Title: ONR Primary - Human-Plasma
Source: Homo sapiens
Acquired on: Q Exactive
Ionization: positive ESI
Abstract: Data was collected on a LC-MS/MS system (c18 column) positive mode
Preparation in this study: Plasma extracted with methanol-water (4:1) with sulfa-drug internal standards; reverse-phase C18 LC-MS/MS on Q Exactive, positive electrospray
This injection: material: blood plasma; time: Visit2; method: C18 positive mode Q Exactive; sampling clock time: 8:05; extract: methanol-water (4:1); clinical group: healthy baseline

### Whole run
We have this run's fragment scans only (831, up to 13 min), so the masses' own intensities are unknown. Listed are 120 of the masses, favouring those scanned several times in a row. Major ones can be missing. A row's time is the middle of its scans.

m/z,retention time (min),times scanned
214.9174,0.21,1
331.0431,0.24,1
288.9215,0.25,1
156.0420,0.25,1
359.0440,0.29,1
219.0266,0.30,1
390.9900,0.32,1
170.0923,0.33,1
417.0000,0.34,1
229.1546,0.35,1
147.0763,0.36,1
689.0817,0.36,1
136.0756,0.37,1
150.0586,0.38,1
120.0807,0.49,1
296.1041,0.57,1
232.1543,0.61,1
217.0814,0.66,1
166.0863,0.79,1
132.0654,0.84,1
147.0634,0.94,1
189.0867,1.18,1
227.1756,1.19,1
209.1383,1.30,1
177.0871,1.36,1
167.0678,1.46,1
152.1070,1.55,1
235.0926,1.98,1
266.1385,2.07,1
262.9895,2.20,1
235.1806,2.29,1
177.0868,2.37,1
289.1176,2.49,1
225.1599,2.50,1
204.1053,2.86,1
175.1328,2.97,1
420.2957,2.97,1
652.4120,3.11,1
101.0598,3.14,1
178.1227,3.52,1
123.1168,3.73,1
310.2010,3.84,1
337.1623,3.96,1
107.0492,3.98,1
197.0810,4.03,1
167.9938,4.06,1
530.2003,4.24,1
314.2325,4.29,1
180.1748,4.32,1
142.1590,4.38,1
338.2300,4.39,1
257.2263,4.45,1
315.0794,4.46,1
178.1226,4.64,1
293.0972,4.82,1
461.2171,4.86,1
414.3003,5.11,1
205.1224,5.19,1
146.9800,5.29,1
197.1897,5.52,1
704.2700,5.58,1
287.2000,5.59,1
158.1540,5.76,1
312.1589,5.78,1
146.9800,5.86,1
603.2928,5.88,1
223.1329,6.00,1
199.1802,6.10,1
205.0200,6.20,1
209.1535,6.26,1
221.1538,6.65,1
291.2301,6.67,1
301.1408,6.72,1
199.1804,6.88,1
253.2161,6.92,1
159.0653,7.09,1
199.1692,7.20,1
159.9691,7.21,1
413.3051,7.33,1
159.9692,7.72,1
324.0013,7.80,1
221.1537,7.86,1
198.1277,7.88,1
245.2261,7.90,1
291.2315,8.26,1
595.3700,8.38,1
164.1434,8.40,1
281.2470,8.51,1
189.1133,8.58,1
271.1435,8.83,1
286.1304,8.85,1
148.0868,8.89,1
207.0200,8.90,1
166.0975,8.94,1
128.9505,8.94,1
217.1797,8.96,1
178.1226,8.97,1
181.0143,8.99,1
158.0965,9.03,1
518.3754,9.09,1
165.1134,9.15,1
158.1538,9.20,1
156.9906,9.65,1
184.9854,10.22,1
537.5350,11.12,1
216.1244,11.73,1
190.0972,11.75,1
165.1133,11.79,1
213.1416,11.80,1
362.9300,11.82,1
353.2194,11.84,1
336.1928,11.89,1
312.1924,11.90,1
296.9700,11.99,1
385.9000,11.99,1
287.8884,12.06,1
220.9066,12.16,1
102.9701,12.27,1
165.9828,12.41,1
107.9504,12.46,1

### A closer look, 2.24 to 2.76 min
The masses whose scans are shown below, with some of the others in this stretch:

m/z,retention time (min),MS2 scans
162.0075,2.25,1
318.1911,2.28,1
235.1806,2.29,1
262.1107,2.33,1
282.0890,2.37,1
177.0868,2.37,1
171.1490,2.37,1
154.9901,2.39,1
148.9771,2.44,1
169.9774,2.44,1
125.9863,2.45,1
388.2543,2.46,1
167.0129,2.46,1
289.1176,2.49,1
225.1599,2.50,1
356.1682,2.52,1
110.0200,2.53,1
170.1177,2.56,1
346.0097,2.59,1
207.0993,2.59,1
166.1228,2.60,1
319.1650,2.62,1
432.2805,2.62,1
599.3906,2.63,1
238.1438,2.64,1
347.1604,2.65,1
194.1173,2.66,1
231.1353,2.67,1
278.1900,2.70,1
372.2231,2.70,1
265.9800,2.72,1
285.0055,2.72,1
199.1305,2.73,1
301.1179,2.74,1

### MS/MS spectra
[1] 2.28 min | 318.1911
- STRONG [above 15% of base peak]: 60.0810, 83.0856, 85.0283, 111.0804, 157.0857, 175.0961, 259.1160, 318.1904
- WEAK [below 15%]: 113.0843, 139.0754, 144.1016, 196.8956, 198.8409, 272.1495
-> A weak lead: CAR 8:1;O2, C15H27NO6, [M+H]+. (p = 0.68).
Peak assignments: 60.0810 = C3H10N+ | 83.0856 = C6H11+ | 85.0283 = C4H5O2+ | 111.0804 = C7H11O+ | 139.0754 = C8H11O2+ | 144.1016 = C7H14NO2+ | 157.0857 = C8H13O3+ | 175.0961 = C8H15O4+ | 272.1495 = C13H22NO5+ (loss of C2H6O) | 318.1904 = precursor

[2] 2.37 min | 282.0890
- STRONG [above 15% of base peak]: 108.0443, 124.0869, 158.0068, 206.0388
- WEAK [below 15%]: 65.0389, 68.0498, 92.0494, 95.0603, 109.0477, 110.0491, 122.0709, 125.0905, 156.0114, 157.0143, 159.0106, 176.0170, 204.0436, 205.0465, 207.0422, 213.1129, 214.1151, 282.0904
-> Fragments with one fitting formula: 124.0869 C6H10N3+, 108.0443 C6H6NO+, 92.0494 C6H6N+, 68.0498 C4H6N+.

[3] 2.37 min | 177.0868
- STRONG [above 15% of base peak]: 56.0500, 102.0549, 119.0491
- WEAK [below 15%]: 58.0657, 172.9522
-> [M+H]+ of C6H12N2O4, probably Ethylenediaminediacetic acid, O=C(O)CNCCNCC(=O)O. (p = 0.82). Class: Carboxylic acids and derivatives.
Ranked candidates for C6H12N2O4 [M+H]+: 0.82 Ethylenediaminediacetic acid, O=C(O)CNCCNCC(=O)O | 0.18 none of these
Peak assignments: 56.0500 = C3H6N+ | 58.0657 = C3H8N+ | 102.0549 = C4H8NO2+ (piece *CCNCC(=O)O)

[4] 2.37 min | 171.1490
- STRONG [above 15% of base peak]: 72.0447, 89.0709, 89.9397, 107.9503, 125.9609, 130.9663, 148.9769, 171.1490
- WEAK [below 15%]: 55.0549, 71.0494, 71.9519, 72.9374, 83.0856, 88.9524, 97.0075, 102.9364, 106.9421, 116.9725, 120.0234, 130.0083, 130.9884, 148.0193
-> Ion formula probably C9H19N2O+. Some main peaks are unassigned, so the spectrum may be mixed.

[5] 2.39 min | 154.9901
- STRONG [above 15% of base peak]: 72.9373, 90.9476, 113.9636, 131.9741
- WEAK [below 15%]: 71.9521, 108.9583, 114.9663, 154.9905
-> Likely inorganic or metal-containing ion. (p = 0.80)

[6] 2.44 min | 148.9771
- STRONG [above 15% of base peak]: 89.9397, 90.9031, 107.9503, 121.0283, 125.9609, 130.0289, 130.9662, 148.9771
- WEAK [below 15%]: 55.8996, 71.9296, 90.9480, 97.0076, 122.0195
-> Likely inorganic or metal-containing ion. (p = 0.80)

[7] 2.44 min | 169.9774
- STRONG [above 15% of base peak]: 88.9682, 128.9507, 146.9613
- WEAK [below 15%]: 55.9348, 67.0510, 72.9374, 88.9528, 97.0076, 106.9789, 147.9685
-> Likely inorganic or metal-containing ion. (p = 0.80)

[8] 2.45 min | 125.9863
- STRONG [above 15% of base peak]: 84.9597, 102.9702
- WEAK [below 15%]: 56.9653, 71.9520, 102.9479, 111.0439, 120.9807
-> Reads as calcium adduct ion (CaC3H4NO2+). (p = 0.65)

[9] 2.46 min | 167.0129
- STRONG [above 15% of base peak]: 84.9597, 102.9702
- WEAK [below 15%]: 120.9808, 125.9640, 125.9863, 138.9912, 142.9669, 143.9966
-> Likely inorganic or metal-containing ion. (p = 0.80)

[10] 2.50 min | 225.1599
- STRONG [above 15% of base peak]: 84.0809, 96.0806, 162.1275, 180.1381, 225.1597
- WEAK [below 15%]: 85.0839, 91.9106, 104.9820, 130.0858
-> Tentatively 2-amino-6-(2,5-dimethylpyrrol-1-yl)hexanoic acid, Cc1ccc(C)n1CCCCC(N)C(=O)O (C12H20N2O2, [M+H]+). (p = 0.69). Class: Carboxylic acids and derivatives.
Ranked candidates for C12H20N2O2 [M+H]+: 0.69 2-amino-6-(2,5-dimethylpyrrol-1-yl)hexanoic acid, Cc1ccc(C)n1CCCCC(N)C(=O)O | 0.31 none of these
Peak assignments: 84.0809 = C5H10N+ | 96.0806 = C6H10N+ | 130.0858 = C6H12NO2+ (loss of C6H9N) | 162.1275 = C11H16N+ (loss of CH5NO2) | 180.1381 = C11H18NO+ (loss of CH3NO) | 225.1597 = precursor

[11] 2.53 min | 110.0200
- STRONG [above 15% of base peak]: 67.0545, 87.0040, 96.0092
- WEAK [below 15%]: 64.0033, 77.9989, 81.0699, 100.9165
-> Likely inorganic or metal-containing ion. A better scan would help confirm this. (p = 0.90)

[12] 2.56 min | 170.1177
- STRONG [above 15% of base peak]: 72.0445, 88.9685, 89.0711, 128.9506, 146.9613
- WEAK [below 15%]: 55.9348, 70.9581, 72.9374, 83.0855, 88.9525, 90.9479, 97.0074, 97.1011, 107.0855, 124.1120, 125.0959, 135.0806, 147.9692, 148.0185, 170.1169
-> The ion is C9H16NO2+. Some main peaks are unassigned, so the spectrum may be mixed.

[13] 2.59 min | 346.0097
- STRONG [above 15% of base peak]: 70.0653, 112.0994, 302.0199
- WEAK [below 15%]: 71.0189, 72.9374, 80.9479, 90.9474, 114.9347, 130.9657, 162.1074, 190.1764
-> Losses from the precursor: CO2 to 302.0199. Fragments with one fitting formula: 70.0653 C4H8N+. Often a marker: 70.0653 (proline immonium); isomers are possible.

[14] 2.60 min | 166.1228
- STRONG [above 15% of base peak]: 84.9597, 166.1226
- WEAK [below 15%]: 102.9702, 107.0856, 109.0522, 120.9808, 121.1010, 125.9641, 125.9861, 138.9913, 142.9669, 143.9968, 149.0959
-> Ion formula probably C10H16NO+.

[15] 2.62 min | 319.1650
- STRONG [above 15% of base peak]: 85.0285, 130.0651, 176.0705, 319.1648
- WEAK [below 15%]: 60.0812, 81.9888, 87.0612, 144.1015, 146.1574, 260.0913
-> Tentatively C[N+](C)(C)CC(CC(=O)[O-])OC(=O)Cc1c[nH]c2ccccc12 (C17H22N2O4, [M+H]+). (p = 0.62). Class: Indoles and derivatives.
Ranked candidates for C17H22N2O4 [M+H]+: 0.62 C[N+](C)(C)CC(CC(=O)[O-])OC(=O)Cc1c[nH]c2ccccc12 | 0.38 none of these
Peak assignments: 60.0812 = C3H10N+ | 85.0285 = C4H5O2+ | 130.0651 = C9H8N+ | 144.1015 = C7H14NO2+ | 176.0705 = C10H10NO2+ | 260.0913 = C14H14NO4+ (loss of C3H9N) | 319.1648 = precursor

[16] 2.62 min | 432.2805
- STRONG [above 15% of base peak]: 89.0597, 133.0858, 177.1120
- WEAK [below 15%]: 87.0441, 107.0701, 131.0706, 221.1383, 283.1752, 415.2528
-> [M+NH4]+ of C18H38O10, probably Nonaethylene glycol, OCCOCCOCCOCCOCCOCCOCCOCCOCCO. (p = 0.88). Class: Organooxygen compounds.
Ranked candidates for C18H38O10 [M+NH4]+: 0.88 Nonaethylene glycol, OCCOCCOCCOCCOCCOCCOCCOCCOCCO | 0.12 none of these
Peak assignments: 87.0441 = C4H7O2+ | 89.0597 = C4H9O2+ (piece *CCOCCO) | 133.0858 = C6H13O3+ (piece *CCOCCOCCO) | 177.1120 = C8H17O4+ (piece *CCOCCOCCOCCO) | 415.2528 = C18H39O10+ (loss of NH3)

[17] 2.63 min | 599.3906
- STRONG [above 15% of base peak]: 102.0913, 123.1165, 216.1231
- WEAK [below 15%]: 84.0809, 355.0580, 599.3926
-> Fragments with one fitting formula: 123.1165 C9H15+, 102.0913 C5H12NO+, 84.0809 C5H10N+. Candidate ion formulas, none certain: C31H55N2O9+ 0.31.

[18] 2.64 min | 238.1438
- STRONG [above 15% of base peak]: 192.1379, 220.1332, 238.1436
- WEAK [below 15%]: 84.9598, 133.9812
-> C13H20NO3+; most likely C13H19NO3 as [M+H]+. No structure assigned. (p = 0.81).
Peak assignments: 192.1379 = C12H18NO+ (loss of CH2O2) | 220.1332 = C13H18NO2+ (loss of H2O) | 238.1436 = precursor

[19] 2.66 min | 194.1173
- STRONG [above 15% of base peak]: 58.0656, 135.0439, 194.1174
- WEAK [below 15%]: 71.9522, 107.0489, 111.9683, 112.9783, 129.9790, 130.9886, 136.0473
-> Tentatively (4-carboxyphenyl)methyl-trimethylazanium, C[N+](C)(C)Cc1ccc(C(=O)O)cc1 or a related isomer (C11H16NO2, [M]+). (p = 0.52).
Ranked candidates for C11H16NO2 [M]+: 0.39 (4-carboxyphenyl)methyl-trimethylazanium, C[N+](C)(C)Cc1ccc(C(=O)O)cc1 | 0.06 (3-carboxyphenyl)methyl-trimethylazanium, C[N+](C)(C)Cc1cccc(C(=O)O)c1 | 0.55 none of these
Peak assignments: 58.0656 = C3H8N+ | 107.0489 = C7H7O+ (loss of C4H9NO) | 135.0439 = C8H7O2+ (loss of C3H9N) | 194.1174 = precursor

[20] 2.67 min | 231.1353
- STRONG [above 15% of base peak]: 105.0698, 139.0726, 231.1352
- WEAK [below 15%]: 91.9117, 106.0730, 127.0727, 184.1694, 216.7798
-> Tentatively 2-N-[(2-methylphenyl)methyl]-1,3,5-triazine-2,4,6-triamine, Cc1ccccc1CNc1nc(N)nc(N)n1 (C11H14N6, [M+H]+). (p = 0.51). Class: Benzene and substituted derivatives.
Ranked candidates for C11H14N6 [M+H]+: 0.51 2-N-[(2-methylphenyl)methyl]-1,3,5-triazine-2,4,6-triamine, Cc1ccccc1CNc1nc(N)nc(N)n1 | 0.04 2-N-[(4-methylphenyl)methyl]-1,3,5-triazine-2,4,6-triamine, Cc1ccc(CNc2nc(N)nc(N)n2)cc1 | 0.45 none of these

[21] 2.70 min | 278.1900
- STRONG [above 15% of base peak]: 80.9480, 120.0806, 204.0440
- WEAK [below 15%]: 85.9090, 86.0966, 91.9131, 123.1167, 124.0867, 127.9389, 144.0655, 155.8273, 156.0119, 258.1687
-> Ion formula probably C20H24N+. (p = 0.76).
Peak assignments: 86.0966 = C5H12N+ | 120.0806 = C8H10N+ | 123.1167 = C9H15+

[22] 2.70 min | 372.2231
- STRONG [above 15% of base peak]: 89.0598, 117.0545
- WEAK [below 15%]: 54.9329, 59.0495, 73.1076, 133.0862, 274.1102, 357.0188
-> Tentatively COC(=O)COCCOCCOCCOCCOCCOCCO (C15H30O9, [M+NH4]+). (p = 0.55). Class: Carboxylic acids and derivatives.
Ranked candidates for C15H30O9 [M+NH4]+: 0.55 COC(=O)COCCOCCOCCOCCOCCOCCO | 0.06 O=C(O)CCOCCOCCOCCOCCOCCOCCO | 0.04 COCC(=O)OCCOCCOCCOCCOCCOCCO | 0.35 none of these
Peak assignments: 59.0495 = C3H7O+ | 89.0598 = C4H9O2+ | 117.0545 = C5H9O3+ | 133.0862 = C6H13O3+

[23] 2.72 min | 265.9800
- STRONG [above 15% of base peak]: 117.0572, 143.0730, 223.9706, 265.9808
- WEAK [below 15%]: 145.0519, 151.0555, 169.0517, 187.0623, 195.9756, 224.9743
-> C11H9BrNO2+; most likely C11H8BrNO2 as [M+H]+. No structure assigned. (p = 0.73).
Peak assignments: 117.0572 = C8H7N+• | 143.0730 = C10H9N+• | 195.9756 = C8H7BrN+ (loss of C3H2O2) | 223.9706 = C9H7BrNO+ (loss of C2H2O) | 265.9808 = precursor

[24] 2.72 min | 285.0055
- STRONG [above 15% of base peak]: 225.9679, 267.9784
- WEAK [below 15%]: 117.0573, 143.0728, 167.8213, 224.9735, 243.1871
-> Losses from the precursor: NH3 to 267.9784. Candidate ion formulas, none certain: C5H10N4O6PS+ 0.09.

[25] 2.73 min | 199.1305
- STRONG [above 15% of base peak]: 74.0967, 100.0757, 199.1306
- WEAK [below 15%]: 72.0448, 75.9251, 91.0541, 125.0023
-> Ion formula probably C14H16N+. The selected precursor is its M+1 isotope peak.

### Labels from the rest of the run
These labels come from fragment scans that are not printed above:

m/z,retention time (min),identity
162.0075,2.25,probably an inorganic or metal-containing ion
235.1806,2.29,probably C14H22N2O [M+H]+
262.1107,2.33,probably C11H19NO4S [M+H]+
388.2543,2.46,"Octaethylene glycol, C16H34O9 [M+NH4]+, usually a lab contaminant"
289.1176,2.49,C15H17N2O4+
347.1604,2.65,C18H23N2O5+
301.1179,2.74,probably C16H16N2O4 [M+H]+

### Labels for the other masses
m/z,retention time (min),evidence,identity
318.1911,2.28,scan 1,"tentatively CAR 8:1;O2, C15H27NO6 [M+H]+"
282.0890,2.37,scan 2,unlabelled
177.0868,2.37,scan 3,"likely Ethylenediaminediacetic acid, C6H12N2O4 [M+H]+"
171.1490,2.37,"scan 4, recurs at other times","tentatively C9H19N2O+ (the spectrum may be mixed) (perhaps background, or a peak's tail)"
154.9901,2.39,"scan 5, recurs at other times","probably an inorganic or metal-containing ion (perhaps background, or a peak's tail)"
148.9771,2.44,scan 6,probably an inorganic or metal-containing ion
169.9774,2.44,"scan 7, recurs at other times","probably an inorganic or metal-containing ion (perhaps background, or a peak's tail)"
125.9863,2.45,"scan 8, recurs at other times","probably a calcium adduct ion (perhaps background, or a peak's tail)"
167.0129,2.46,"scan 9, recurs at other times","probably an inorganic or metal-containing ion (perhaps background, or a peak's tail)"
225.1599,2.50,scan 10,"tentatively 2-amino-6-(2,5-dimethylpyrrol-1-yl)hexanoic acid, C12H20N2O2 [M+H]+"
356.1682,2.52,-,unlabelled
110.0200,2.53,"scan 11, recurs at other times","probably an inorganic or metal-containing ion (perhaps background, or a peak's tail)"
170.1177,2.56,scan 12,probably C9H16NO2+ (the spectrum may be mixed)
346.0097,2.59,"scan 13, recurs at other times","unlabelled (perhaps background, or a peak's tail)"
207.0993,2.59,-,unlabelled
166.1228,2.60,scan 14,tentatively C10H16NO+
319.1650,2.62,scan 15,"tentatively C[N+](C)(C)CC(CC(=O)[O-])OC(=O)Cc1c[nH]c2ccccc12, C17H22N2O4 [M+H]+"
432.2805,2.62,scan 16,"likely Nonaethylene glycol, C18H38O10 [M+NH4]+, usually a lab contaminant"
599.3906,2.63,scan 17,unlabelled
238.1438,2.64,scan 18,probably C13H19NO3 [M+H]+
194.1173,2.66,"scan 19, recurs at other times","tentatively (4-carboxyphenyl)methyl-trimethylazanium or an isomer, C11H16NO2 [M]+, usually a lab contaminant (perhaps background, or a peak's tail)"
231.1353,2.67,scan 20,"tentatively 2-N-[(2-methylphenyl)methyl]-1,3,5-triazine-2,4,6-triamine, C11H14N6 [M+H]+"
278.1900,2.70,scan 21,tentatively C20H24N+
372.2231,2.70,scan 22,"tentatively COC(=O)COCCOCCOCCOCCOCCOCCO, C15H30O9 [M+NH4]+, usually a lab contaminant"
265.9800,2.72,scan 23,probably C11H8BrNO2 [M+H]+
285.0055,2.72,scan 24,unlabelled
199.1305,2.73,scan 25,perhaps an isotope peak of C14H16N+